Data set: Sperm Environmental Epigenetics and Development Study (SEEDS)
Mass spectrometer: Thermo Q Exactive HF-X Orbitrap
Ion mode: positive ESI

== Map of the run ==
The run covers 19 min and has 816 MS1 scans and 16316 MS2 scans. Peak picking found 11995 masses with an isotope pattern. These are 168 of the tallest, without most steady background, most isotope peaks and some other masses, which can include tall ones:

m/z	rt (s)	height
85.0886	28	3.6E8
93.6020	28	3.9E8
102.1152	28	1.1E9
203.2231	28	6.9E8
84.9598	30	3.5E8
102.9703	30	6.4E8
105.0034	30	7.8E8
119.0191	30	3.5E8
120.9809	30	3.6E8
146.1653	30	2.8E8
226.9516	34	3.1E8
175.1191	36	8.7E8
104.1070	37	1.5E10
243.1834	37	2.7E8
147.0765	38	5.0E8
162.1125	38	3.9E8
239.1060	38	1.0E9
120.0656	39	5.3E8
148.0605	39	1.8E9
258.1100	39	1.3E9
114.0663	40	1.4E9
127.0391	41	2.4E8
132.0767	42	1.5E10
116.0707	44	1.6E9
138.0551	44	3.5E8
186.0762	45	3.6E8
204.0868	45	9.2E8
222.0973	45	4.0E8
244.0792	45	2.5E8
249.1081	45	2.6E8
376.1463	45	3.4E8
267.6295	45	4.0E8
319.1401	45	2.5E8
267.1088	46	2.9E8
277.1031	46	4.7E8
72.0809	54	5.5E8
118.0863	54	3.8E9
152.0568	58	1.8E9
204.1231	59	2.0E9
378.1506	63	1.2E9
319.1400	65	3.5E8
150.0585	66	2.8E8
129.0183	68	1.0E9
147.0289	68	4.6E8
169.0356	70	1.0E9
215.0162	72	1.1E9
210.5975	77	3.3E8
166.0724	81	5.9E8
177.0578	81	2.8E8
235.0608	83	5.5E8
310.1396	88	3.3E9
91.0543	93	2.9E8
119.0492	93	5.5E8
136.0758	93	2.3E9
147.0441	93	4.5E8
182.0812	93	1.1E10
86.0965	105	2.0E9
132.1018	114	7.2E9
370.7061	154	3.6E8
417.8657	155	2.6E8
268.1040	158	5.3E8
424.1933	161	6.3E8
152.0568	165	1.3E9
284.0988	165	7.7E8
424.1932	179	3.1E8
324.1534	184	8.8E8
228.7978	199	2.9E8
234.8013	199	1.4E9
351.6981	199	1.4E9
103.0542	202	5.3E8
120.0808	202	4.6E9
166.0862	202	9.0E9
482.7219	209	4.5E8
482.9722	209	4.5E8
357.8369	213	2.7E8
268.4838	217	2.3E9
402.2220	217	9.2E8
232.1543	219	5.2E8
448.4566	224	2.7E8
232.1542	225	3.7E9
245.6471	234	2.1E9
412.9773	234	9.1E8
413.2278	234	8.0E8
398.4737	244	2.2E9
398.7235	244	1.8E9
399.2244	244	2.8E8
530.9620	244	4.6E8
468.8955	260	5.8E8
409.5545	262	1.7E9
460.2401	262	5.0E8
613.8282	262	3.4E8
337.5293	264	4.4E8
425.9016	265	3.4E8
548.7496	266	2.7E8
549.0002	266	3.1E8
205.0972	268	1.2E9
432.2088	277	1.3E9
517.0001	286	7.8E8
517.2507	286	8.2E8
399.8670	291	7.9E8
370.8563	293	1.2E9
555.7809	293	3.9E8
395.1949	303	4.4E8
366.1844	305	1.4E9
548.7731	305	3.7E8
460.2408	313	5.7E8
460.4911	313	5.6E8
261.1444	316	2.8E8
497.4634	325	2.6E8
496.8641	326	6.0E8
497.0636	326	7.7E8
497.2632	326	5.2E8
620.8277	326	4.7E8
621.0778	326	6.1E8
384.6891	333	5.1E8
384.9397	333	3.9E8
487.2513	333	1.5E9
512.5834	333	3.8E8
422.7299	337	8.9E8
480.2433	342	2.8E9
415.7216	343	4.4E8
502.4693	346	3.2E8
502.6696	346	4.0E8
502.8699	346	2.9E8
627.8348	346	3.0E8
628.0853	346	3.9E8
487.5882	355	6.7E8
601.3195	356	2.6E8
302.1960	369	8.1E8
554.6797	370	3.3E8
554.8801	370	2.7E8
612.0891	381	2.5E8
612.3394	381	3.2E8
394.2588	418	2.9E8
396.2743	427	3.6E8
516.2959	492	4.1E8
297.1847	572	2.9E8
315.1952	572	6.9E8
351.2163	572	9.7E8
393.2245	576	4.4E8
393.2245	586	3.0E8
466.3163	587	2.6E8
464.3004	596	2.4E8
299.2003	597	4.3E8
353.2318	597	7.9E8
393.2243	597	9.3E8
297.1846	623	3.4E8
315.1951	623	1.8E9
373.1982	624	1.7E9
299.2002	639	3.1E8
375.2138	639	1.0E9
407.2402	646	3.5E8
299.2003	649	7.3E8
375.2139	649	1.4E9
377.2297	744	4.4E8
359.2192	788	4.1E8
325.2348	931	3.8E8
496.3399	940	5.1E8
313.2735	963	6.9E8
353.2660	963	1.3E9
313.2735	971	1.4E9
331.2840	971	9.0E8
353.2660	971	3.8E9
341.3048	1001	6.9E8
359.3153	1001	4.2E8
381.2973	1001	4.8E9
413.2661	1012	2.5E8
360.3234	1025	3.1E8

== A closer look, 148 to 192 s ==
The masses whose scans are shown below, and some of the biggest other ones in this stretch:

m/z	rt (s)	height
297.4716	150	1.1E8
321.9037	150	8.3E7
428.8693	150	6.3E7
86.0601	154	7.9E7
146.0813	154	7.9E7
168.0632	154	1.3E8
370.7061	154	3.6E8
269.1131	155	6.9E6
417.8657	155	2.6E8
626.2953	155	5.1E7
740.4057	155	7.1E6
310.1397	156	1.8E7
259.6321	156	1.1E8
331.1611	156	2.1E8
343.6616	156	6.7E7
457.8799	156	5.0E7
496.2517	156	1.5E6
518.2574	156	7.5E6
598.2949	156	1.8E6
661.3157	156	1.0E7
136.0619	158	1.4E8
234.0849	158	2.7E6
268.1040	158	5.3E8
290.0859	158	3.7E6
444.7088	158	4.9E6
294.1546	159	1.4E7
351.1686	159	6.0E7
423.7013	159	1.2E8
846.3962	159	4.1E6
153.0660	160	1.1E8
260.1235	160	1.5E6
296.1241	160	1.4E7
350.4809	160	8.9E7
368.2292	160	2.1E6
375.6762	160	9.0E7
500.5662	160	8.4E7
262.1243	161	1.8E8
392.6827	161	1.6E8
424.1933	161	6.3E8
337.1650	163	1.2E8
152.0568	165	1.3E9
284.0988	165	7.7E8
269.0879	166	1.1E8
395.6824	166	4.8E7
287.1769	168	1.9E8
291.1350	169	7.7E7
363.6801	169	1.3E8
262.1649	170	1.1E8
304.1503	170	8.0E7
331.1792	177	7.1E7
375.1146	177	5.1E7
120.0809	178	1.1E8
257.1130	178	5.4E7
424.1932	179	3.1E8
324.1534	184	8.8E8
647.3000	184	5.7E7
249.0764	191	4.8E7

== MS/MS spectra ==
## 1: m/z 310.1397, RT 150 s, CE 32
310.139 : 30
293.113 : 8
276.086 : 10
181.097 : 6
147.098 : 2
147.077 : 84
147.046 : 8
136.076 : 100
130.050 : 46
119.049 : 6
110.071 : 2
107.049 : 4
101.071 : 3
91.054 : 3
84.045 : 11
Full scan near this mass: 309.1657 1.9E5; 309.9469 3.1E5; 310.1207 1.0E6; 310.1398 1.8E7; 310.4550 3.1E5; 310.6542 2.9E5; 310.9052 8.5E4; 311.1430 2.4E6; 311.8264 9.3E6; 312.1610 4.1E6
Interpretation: Likely tyrosylglutamine, NC(=O)CCC(NC(=O)C(N)Cc1ccc(O)cc1)C(=O)O or a close isomer (C14H19N3O5, [M+H]+). (p = 0.77).
Peak formulas, by exact mass:
  310.139 C14H20N3O5+ precursor
  293.113 C14H17N2O5+ loss of NH3
  181.097 C9H13N2O2+
  147.077 C5H11N2O3+
  136.076 C8H10NO+
  130.050 C5H8NO3+
  119.049 C8H7O+
  84.045 C4H6NO+

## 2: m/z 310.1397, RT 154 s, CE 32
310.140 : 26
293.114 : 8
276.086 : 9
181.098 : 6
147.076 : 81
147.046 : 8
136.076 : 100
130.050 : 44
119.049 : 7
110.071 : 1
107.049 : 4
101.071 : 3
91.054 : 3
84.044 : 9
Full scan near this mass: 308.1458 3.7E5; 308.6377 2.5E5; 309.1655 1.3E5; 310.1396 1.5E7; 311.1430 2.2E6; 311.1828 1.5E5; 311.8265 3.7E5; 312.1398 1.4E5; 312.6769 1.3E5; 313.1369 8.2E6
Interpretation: Likely tyrosylglutamine, NC(=O)CCC(NC(=O)C(N)Cc1ccc(O)cc1)C(=O)O or a close isomer (C14H19N3O5, [M+H]+). (p = 0.77).
Peak formulas, by exact mass:
  310.140 C14H20N3O5+ precursor
  293.114 C14H17N2O5+ loss of NH3
  181.098 C9H13N2O2+
  147.076 C5H11N2O3+
  136.076 C8H10NO+
  130.050 C5H8NO3+
  119.049 C8H7O+
  84.044 C4H6NO+

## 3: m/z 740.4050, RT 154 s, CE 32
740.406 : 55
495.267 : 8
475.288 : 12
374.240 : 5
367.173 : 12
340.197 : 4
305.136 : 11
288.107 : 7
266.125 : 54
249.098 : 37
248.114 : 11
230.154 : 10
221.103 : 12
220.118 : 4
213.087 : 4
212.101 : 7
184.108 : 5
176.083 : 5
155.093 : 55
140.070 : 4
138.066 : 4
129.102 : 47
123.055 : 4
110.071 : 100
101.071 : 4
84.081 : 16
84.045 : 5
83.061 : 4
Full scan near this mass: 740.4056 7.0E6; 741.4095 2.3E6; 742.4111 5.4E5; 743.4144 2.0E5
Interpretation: Likely formula C31H53N11O10 ([M+H]+, ion C31H54N11O10+). (p = 0.93).
Peak formulas, by exact mass:
  740.406 C31H54N11O10+ precursor
  374.240 C16H32N5O5+
  305.136 C13H17N6O3+
  288.107 C12H18NO7+
  266.125 C11H16N5O3+
  249.098 C11H13N4O3+
  248.114 C11H14N5O2+
  230.154 C15H20NO+
  213.087 C9H13N2O4+
  184.108 C8H14N3O2+
  176.083 C9H10N3O+
  155.093 C6H11N4O+
  129.102 C6H13N2O+
  123.055 C6H7N2O+
  110.071 C5H8N3+
  101.071 C4H9N2O+
  84.081 C5H10N+
  84.045 C4H6NO+
  83.061 C4H7N2+

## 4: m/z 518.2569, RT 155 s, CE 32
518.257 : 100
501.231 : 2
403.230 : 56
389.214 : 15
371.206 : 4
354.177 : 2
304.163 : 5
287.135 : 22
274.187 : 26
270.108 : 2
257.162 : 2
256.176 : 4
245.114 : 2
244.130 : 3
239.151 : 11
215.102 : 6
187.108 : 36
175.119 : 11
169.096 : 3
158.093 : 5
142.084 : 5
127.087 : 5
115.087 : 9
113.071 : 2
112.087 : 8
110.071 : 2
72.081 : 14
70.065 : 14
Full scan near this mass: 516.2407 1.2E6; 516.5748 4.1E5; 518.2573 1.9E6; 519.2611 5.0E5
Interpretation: Likely formula C20H35N7O9 ([M+H]+, ion C20H36N7O9+). (p = 1.00).
Chance of each structure for C20H35N7O9 [M+H]+:
  CC(C)C(NC(=O)C(N)CC(=O)O)C(=O)NC(CCCNC(=N)N)C(=O)NC(CCC(=O)O)C(=O)O (in silico): 15%
  other: 85%
Peak formulas, by exact mass:
  518.257 C20H36N7O9+ precursor
  403.230 C16H31N6O6+
  389.214 C15H29N6O6+
  304.163 C11H22N5O5+
  287.135 C11H19N4O5+
  274.187 C11H24N5O3+
  245.114 C10H17N2O5+
  244.130 C11H14N7+
  239.151 C11H19N4O2+
  215.102 C9H15N2O4+
  187.108 C8H15N2O3+
  175.119 C6H15N4O2+
  169.096 C8H13N2O2+
  158.093 C6H12N3O2+
  127.087 C6H11N2O+
  115.087 C5H11N2O+
  113.071 C5H9N2O+
  112.087 C5H10N3+
  72.081 C4H10N+
  70.065 C4H8N+

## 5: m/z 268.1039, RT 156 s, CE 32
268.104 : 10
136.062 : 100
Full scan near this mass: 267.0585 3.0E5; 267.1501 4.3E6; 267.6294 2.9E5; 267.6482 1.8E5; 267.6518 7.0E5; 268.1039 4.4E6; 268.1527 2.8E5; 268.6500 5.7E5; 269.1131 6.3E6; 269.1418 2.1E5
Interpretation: Best ion formula, uncertain: C10H14N5O4+. This scan alone may not settle the call. (p = 0.89).
Chance of each structure for C10H13N5O4 [M+H]+:
  2-(hydroxymethyl)-5-(2-imino-1H-purin-9-yl)oxolane-3,4-diol, N=c1nc2c(c[nH]1)ncn2C1OC(CO)C(O)C1O: 10%
  Adenosine, Nc1ncnc2c1ncn2C1OC(CO)C(O)C1O: 5%
  2-(6-aminopurin-9-yl)-5-methoxyoxolane-3,4-diol, COC1OC(n2cnc3c(N)ncnc32)C(O)C1O: 4%
  other: 81%
Peak formulas, by exact mass:
  268.104 C10H14N5O4+ precursor
  136.062 C5H6N5+

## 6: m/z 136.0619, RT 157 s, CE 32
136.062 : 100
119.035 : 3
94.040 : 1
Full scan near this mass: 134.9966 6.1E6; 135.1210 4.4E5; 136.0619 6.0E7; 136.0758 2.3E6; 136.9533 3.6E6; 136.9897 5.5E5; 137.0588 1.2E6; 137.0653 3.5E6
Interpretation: Ion formula C5H6N5+; adduct and structure open. (p = 1.00).
Peak formulas, by exact mass:
  136.062 C5H6N5+ precursor
  119.035 C5H3N4+ loss of NH3
  94.040 C4H4N3+ loss of CH2N2

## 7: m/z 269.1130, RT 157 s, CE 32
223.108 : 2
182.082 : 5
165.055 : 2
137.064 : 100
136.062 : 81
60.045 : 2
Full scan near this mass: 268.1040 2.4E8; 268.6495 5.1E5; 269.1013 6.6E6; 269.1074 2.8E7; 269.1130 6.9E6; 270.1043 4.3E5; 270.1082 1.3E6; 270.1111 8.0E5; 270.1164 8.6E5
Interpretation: Ion formula C12H17N2O5+; adduct and structure open. This scan alone may not settle the call. The spectrum may be mixed.

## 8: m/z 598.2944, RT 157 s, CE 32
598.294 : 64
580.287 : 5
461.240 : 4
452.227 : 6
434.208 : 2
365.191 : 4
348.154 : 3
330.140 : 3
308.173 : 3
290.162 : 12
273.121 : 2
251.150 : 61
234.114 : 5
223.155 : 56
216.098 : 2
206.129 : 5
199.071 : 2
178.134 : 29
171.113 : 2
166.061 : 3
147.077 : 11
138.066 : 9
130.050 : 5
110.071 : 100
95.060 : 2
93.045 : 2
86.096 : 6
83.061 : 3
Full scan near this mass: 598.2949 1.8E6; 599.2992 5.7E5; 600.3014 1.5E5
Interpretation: Likely formula C24H39N9O9 ([M+H]+, ion C24H40N9O9+). (p = 1.00). Likely class: Polypeptides.
Peak formulas, by exact mass:
  598.294 C24H40N9O9+ precursor
  290.162 C14H20N5O2+
  251.150 C12H19N4O2+
  223.155 C11H19N4O+
  206.129 C11H16N3O+
  178.134 C10H16N3+
  147.077 C5H11N2O3+
  138.066 C6H8N3O+
  130.050 C5H8NO3+
  110.071 C5H8N3+
  86.096 C5H12N+

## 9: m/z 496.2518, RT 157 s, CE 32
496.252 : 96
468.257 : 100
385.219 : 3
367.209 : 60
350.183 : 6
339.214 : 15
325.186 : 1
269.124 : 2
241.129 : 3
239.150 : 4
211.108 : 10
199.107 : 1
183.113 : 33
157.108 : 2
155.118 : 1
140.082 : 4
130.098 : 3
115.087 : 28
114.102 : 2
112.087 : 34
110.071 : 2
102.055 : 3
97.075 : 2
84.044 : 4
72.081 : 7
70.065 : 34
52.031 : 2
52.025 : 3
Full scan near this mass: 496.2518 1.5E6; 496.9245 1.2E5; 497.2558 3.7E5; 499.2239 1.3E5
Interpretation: Neutral losses: CO to 468.257, C5H7NO3 to 367.209. Low-mass fragments fit 115.087 C5H11N2O+, 112.087 C5H10N3+, 72.081 C4H10N+, 70.065 C4H8N+. Possible markers: 70.065 (proline immonium). Tentative formulas, best first: C21H34N7O7+ 0.12.

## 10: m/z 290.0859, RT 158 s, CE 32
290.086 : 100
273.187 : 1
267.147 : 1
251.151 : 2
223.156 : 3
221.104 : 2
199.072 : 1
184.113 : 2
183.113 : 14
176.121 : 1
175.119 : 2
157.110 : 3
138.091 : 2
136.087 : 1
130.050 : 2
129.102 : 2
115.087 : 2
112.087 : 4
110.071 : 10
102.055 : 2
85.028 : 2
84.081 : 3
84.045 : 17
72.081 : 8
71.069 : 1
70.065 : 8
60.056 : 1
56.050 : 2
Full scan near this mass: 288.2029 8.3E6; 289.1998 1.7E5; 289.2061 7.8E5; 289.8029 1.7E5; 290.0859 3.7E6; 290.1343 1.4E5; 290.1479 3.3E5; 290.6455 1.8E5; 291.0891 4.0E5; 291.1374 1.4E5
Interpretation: Likely Adenosine, Nc1ncnc2c1ncn2C1OC(CO)C(O)C1O or a close isomer (C10H13N5O4, [M+Na]+). Another ion of the same compound would help confirm this. (p = 0.76).
Peak formulas, by exact mass:
  290.086 C10H13N5NaO4+ precursor
  221.104 C10H13N4O2+ loss of NNaO2
  199.072 C8H11N2O4+ loss of C2H2N3Na
  138.091 C8H12NO+
  136.087 C7H10N3+
  130.050 C5H8NO3+
  115.087 C5H11N2O+
  112.087 C5H10N3+
  110.071 C5H8N3+
  102.055 C4H8NO2+
  85.028 C4H5O2+
  84.081 C5H10N+
  84.045 C4H6NO+
  72.081 C4H10N+
  70.065 C4H8N+
  56.050 C3H6N+

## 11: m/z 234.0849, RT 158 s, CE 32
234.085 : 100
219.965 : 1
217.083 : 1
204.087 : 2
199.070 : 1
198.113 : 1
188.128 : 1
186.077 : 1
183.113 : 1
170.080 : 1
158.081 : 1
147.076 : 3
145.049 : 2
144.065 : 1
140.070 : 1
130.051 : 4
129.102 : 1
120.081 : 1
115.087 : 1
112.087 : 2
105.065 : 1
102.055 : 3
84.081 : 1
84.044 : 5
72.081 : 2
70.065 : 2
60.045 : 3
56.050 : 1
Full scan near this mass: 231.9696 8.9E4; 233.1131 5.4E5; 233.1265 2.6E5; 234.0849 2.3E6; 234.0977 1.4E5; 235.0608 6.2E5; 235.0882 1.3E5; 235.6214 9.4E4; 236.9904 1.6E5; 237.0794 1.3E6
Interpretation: Likely formula C9H13N3O3 ([M+Na]+, ion C9H13N3NaO3+). (p = 0.87). Likely class: Carboxylic acids and derivatives. Another ion of the same compound would help confirm this.
Peak formulas, by exact mass:
  234.085 C9H13N3NaO3+ precursor
  217.083 C9H12N3NaO2+•
  158.081 C7H12NO3+ loss of C2HN2Na
  147.076 C5H11N2O3+ loss of C4H2NNa
  130.051 C5H8NO3+
  129.102 C6H13N2O+
  120.081 C8H10N+
  115.087 C5H11N2O+
  112.087 C5H10N3+
  105.065 C3H9N2O2+
  102.055 C4H8NO2+
  84.081 C5H10N+
  84.044 C4H6NO+
  72.081 C4H10N+
  70.065 C4H8N+
  60.045 C2H6NO+
  56.050 C3H6N+

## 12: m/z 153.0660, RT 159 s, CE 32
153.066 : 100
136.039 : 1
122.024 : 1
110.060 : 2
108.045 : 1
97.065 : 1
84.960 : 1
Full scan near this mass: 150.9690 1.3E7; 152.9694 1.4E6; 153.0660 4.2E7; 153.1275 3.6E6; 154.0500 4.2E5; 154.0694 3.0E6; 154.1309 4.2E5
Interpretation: [M+H]+ of C7H8N2O2, probably N1-Methyl-2-pyridone-5-carboxamide, Cn1cc(C(N)=O)ccc1=O. (p = 0.72).
Chance of each structure for C7H8N2O2 [M+H]+:
  N1-Methyl-2-pyridone-5-carboxamide, Cn1cc(C(N)=O)ccc1=O: 72%
  other: 28%
Peak formulas, by exact mass:
  153.066 C7H9N2O2+ precursor
  136.039 C7H6NO2+ loss of NH3
  122.024 C6H4NO2+ loss of CH5N
  110.060 C6H8NO+ loss of HNCO
  108.045 C6H6NO+ loss of CH3NO
  97.065 C6H9O+ loss of CN2O

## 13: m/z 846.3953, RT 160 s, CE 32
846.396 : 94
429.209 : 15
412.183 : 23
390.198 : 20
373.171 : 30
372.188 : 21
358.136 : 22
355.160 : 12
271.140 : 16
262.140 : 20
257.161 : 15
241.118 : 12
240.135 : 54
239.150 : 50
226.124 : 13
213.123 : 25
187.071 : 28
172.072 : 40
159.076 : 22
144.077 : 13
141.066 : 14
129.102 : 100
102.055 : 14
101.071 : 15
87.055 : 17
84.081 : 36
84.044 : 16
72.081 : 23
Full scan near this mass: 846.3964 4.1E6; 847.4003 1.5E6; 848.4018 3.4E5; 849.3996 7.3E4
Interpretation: Low-mass fragments fit 172.072 C6H10N3O3+, 159.076 C6H11N2O3+, 144.077 C5H10N3O2+, 141.066 C6H9N2O2+, 129.102 C6H13N2O+, 102.055 C4H8NO2+, 101.071 C4H9N2O+, 87.055 C3H7N2O+, 84.081 C5H10N+, 84.044 C4H6NO+, 72.081 C4H10N+. Possible markers: 84.081 (lysine or pipecolate immonium), 84.044 (glutamate or glutamine fragment).

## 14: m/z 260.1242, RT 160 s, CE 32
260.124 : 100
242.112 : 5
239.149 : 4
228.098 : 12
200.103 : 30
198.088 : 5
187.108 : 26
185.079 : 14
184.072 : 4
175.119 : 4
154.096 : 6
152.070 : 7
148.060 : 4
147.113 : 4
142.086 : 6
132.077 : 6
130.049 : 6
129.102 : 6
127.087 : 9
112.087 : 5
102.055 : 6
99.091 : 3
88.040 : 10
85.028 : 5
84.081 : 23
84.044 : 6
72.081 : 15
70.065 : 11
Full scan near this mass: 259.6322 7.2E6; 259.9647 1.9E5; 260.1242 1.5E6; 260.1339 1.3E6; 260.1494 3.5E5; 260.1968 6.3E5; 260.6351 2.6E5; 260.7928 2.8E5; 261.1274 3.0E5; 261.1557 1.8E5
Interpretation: Best ion formula, uncertain: C10H18N3O5+. (p = 0.74) The spectrum may be mixed.
Peak formulas, by exact mass:
  260.124 C10H18N3O5+ precursor
  228.098 C9H14N3O4+ loss of CH4O
  200.103 C8H14N3O3+ loss of C2H4O2
  198.088 C8H12N3O3+ loss of C2H6O2
  187.108 C8H15N2O3+ loss of C2H3NO2
  185.079 C7H11N3O3+•
  184.072 C7H10N3O3+ loss of C3H8O2
  152.070 C8H10NO2+
  148.060 C5H10NO4+
  147.113 C6H15N2O2+
  142.086 C7H12NO2+
  132.077 C4H10N3O2+
  130.049 C5H8NO3+
  129.102 C6H13N2O+
  127.087 C6H11N2O+
  112.087 C5H10N3+
  102.055 C4H8NO2+
  99.091 C5H11N2+
  88.040 C3H6NO2+
  85.028 C4H5O2+
  84.081 C5H10N+
  84.044 C4H6NO+
  72.081 C4H10N+
  70.065 C4H8N+

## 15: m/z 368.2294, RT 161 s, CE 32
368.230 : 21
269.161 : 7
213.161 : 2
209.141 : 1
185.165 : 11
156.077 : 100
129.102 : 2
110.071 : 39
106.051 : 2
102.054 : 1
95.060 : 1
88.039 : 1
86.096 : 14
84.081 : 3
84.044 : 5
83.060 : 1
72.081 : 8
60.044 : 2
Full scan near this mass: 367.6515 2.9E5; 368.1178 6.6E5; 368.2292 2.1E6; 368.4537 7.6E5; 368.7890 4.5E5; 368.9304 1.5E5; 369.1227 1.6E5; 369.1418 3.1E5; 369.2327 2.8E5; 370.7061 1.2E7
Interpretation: Likely formula C17H29N5O4 ([M+H]+, ion C17H30N5O4+). (p = 0.97) The spectrum may be mixed.
Peak formulas, by exact mass:
  368.230 C17H30N5O4+ precursor
  269.161 C12H21N4O3+ loss of C5H9NO
  185.165 C10H21N2O+
  156.077 C6H10N3O2+
  110.071 C5H8N3+
  86.096 C5H12N+
  84.044 C4H6NO+
  72.081 C4H10N+

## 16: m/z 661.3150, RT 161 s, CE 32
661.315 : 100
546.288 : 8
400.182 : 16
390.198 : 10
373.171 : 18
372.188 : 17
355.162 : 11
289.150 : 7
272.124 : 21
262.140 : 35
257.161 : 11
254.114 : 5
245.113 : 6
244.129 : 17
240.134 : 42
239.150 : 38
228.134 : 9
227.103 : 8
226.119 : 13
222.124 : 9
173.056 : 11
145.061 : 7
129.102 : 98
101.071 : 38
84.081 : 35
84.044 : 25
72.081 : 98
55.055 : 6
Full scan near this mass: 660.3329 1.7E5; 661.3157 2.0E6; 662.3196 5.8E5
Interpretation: Likely formula C26H44N8O12 ([M+H]+, ion C26H45N8O12+). (p = 0.98).
Chance of each structure for C26H44N8O12 [M+H]+:
  CC(C)C(NC(=O)CNC(=O)C(N)CC(=O)O)C(=O)NC(CCC(N)=O)C(=O)NC(CCCCN)C(=O)NC(CC(=O)O)C(=O)O (in silico): 11%
  other: 89%
Peak formulas, by exact mass:
  661.315 C26H45N8O12+ precursor
  546.288 C22H40N7O9+
  289.150 C11H21N4O5+
  272.124 C11H18N3O5+
  262.140 C10H20N3O5+
  257.161 C11H21N4O3+
  254.114 C11H16N3O4+
  245.113 C10H17N2O5+
  244.129 C10H18N3O4+
  240.134 C11H18N3O3+
  239.150 C11H19N4O2+
  228.134 C10H18N3O3+
  227.103 C10H15N2O4+
  226.119 C10H16N3O3+
  222.124 C11H16N3O2+
  173.056 C6H9N2O4+
  145.061 C5H9N2O3+
  129.102 C6H13N2O+
  101.071 C4H9N2O+
  84.081 C5H10N+
  84.044 C4H6NO+
  72.081 C4H10N+
  55.055 C4H7+

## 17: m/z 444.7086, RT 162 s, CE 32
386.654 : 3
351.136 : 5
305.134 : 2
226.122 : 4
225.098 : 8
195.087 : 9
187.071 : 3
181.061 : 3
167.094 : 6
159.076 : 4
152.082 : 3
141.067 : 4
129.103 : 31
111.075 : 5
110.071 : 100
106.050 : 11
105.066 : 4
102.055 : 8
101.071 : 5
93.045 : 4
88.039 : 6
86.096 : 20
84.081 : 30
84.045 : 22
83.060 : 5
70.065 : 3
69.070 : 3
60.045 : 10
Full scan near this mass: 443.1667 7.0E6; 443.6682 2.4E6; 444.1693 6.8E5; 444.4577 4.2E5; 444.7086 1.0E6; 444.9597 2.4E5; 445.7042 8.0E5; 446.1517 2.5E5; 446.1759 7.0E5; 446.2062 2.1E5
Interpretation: Low-mass fragments fit 129.103 C6H13N2O+, 110.071 C5H8N3+, 106.050 C3H8NO3+, 102.055 C4H8NO2+, 88.039 C3H6NO2+, 86.096 C5H12N+, 84.081 C5H10N+, 84.045 C4H6NO+, 83.060 C4H7N2+, 60.045 C2H6NO+. Possible markers: 110.071 (histidine immonium), 86.096 (leucine or isoleucine immonium), 84.081 (lysine or pipecolate immonium). The spectrum may be mixed.

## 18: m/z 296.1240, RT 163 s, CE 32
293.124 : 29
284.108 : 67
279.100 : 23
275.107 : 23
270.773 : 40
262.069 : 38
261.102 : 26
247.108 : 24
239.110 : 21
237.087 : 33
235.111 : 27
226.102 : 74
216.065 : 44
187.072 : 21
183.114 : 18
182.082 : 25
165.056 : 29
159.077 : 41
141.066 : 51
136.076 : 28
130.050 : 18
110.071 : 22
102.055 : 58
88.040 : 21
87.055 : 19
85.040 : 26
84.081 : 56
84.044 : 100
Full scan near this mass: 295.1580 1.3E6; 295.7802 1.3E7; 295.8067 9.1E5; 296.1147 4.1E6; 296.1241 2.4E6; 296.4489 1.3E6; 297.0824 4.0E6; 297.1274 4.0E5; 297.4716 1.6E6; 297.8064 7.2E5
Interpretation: Tentatively Asparaginyl-Tyrosine, NC(=O)CC(N)C(=O)NC(Cc1ccc(O)cc1)C(=O)O or a related isomer (C13H17N3O5, [M+H]+). (p = 0.52) The spectrum may be mixed.
Peak formulas, by exact mass:
  237.087 C11H13N2O4+ loss of C2H5NO
  187.072 C7H11N2O4+
  183.114 C9H15N2O2+
  182.082 C9H12NO3+
  159.077 C6H11N2O3+
  141.066 C6H9N2O2+
  136.076 C8H10NO+
  130.050 C5H8NO3+
  110.071 C5H8N3+
  102.055 C4H8NO2+
  88.040 C3H6NO2+
  87.055 C3H7N2O+
  85.040 C3H5N2O+
  84.081 C5H10N+
  84.044 C4H6NO+

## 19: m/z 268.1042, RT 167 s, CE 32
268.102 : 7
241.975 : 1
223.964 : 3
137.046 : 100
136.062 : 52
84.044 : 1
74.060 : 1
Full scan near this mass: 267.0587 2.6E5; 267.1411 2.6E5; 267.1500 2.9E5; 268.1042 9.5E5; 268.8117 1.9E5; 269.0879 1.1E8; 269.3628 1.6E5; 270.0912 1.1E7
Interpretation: Appears at about the same time as scan 10, and together they fit one molecule, C10H13N5O4, as [M+Na]+ there and [M+H]+ here. [M+H]+ of C10H13N5O4, probably Adenosine, Nc1ncnc2c1ncn2C1OC(CO)C(O)C1O. (p = 0.80).
Chance of each structure for C10H13N5O4 [M+H]+:
  Adenosine, Nc1ncnc2c1ncn2C1OC(CO)C(O)C1O: 80%
  other: 20%
Peak formulas, by exact mass:
  268.102 C10H14N5O4+ precursor
  137.046 C5H5N4O+
  136.062 C5H6N5+ protonated adenine

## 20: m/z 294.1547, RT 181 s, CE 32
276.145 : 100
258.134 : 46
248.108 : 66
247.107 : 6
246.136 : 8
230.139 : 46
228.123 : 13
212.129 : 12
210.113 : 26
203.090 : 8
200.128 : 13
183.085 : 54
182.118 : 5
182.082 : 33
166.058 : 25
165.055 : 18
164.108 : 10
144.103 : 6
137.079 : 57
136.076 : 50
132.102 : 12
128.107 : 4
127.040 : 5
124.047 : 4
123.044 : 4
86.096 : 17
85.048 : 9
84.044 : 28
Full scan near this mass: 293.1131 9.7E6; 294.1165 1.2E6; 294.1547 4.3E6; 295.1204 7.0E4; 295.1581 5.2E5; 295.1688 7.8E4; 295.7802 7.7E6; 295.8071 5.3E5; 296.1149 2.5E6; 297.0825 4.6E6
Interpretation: Tentatively CC(C)CC(NC(C=O)C(O)C(O)C(O)CO)C(=O)O or a related isomer (C12H23NO7, [M+H]+). (p = 0.50).
Chance of each structure for C12H23NO7 [M+H]+:
  CC(C)CC(NC(C=O)C(O)C(O)C(O)CO)C(=O)O: 13%
  other: 87%
Peak formulas, by exact mass:
  276.145 C12H22NO6+ loss of H2O
  258.134 C12H20NO5+ loss of 2 H2O
  230.139 C11H20NO4+ loss of CH2O2 + H2O
  228.123 C11H18NO4+
  212.129 C11H18NO3+
  210.113 C11H16NO3+
  200.128 C10H18NO3+ loss of C2H6O4
  182.118 C10H16NO2+
  182.082 C9H12NO3+
  165.055 C9H9O3+
  164.108 C10H14NO+
  144.103 C7H14NO2+
  136.076 C8H10NO+
  132.102 C6H14NO2+
  127.040 C6H7O3+
  123.044 C7H7O2+
  86.096 C5H12N+
  84.044 C4H6NO+

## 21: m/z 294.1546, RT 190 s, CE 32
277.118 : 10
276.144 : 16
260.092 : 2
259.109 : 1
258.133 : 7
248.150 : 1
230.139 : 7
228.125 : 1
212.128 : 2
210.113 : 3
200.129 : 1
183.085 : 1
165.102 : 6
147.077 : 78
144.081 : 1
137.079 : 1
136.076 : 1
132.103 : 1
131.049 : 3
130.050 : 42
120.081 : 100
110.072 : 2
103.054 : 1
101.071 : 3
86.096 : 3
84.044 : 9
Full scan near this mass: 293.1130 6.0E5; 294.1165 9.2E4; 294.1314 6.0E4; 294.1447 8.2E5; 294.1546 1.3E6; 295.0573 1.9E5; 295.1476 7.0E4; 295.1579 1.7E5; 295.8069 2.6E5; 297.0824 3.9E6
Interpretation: Tentatively CC(C)CC(NC(C=O)C(O)C(O)C(O)CO)C(=O)O or a related isomer (C12H23NO7, [M+H]+). (p = 0.50).
Chance of each structure for C12H23NO7 [M+H]+:
  CC(C)CC(NC(C=O)C(O)C(O)C(O)CO)C(=O)O: 13%
  other: 87%
Peak formulas, by exact mass:
  276.144 C12H22NO6+ loss of H2O
  258.133 C12H20NO5+ loss of 2 H2O
  230.139 C11H20NO4+ loss of CH2O2 + H2O
  130.050 C5H8NO3+
  120.081 C8H10N+
  84.044 C4H6NO+

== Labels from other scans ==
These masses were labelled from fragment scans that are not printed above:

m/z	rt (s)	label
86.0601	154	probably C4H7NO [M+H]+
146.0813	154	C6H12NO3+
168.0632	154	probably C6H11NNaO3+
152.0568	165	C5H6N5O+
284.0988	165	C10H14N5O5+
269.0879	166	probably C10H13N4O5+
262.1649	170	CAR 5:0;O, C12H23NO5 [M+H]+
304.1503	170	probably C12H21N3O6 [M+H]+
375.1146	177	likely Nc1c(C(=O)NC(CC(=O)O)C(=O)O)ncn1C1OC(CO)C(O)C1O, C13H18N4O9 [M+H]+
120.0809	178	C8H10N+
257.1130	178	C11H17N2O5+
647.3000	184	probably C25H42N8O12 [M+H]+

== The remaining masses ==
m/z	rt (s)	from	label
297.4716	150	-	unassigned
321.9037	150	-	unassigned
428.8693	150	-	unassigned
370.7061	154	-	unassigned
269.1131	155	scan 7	probably C12H17N2O5+ (the spectrum may be mixed)
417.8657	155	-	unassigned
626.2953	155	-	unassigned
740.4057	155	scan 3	probably C31H53N11O10 [M+H]+
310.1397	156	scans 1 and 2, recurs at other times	likely tyrosylglutamine or an isomer, C14H19N3O5 [M+H]+ (perhaps background, or a peak's tail)
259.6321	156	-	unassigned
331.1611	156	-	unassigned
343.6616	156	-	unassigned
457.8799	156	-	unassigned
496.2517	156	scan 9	unassigned
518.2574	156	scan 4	probably C20H35N7O9 [M+H]+
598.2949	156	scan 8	probably C24H39N9O9 [M+H]+
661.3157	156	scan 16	probably C26H44N8O12 [M+H]+
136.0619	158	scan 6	C5H6N5+
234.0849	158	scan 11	probably C9H13N3O3 [M+Na]+
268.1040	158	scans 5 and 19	likely Adenosine, C10H13N5O4 [M+H]+
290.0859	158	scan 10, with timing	probably [M+Na]+ of the molecule that gives 268.1040 (likely Adenosine)
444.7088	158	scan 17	unassigned
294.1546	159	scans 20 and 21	tentatively CC(C)CC(NC(C=O)C(O)C(O)C(O)CO)C(=O)O or an isomer, C12H23NO7 [M+H]+
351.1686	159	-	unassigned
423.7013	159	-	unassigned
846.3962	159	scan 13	unassigned
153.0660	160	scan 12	likely N1-Methyl-2-pyridone-5-carboxamide, C7H8N2O2 [M+H]+
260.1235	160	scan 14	tentatively C10H18N3O5+ (the spectrum may be mixed)
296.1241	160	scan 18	tentatively Asparaginyl-Tyrosine or an isomer, C13H17N3O5 [M+H]+ (the spectrum may be mixed)
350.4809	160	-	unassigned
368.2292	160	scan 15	probably C17H29N5O4 [M+H]+ (the spectrum may be mixed)
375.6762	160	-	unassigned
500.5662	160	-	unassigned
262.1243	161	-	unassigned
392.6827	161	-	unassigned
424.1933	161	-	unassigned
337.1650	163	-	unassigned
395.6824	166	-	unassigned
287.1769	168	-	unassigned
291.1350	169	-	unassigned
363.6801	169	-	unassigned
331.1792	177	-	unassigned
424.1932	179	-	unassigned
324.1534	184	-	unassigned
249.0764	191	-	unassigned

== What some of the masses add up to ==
- At 158 s, 2 masses probably come from one molecule, likely Adenosine (C10H13N5O4): 268.1040 [M+H]+ and 290.0859 [M+Na]+.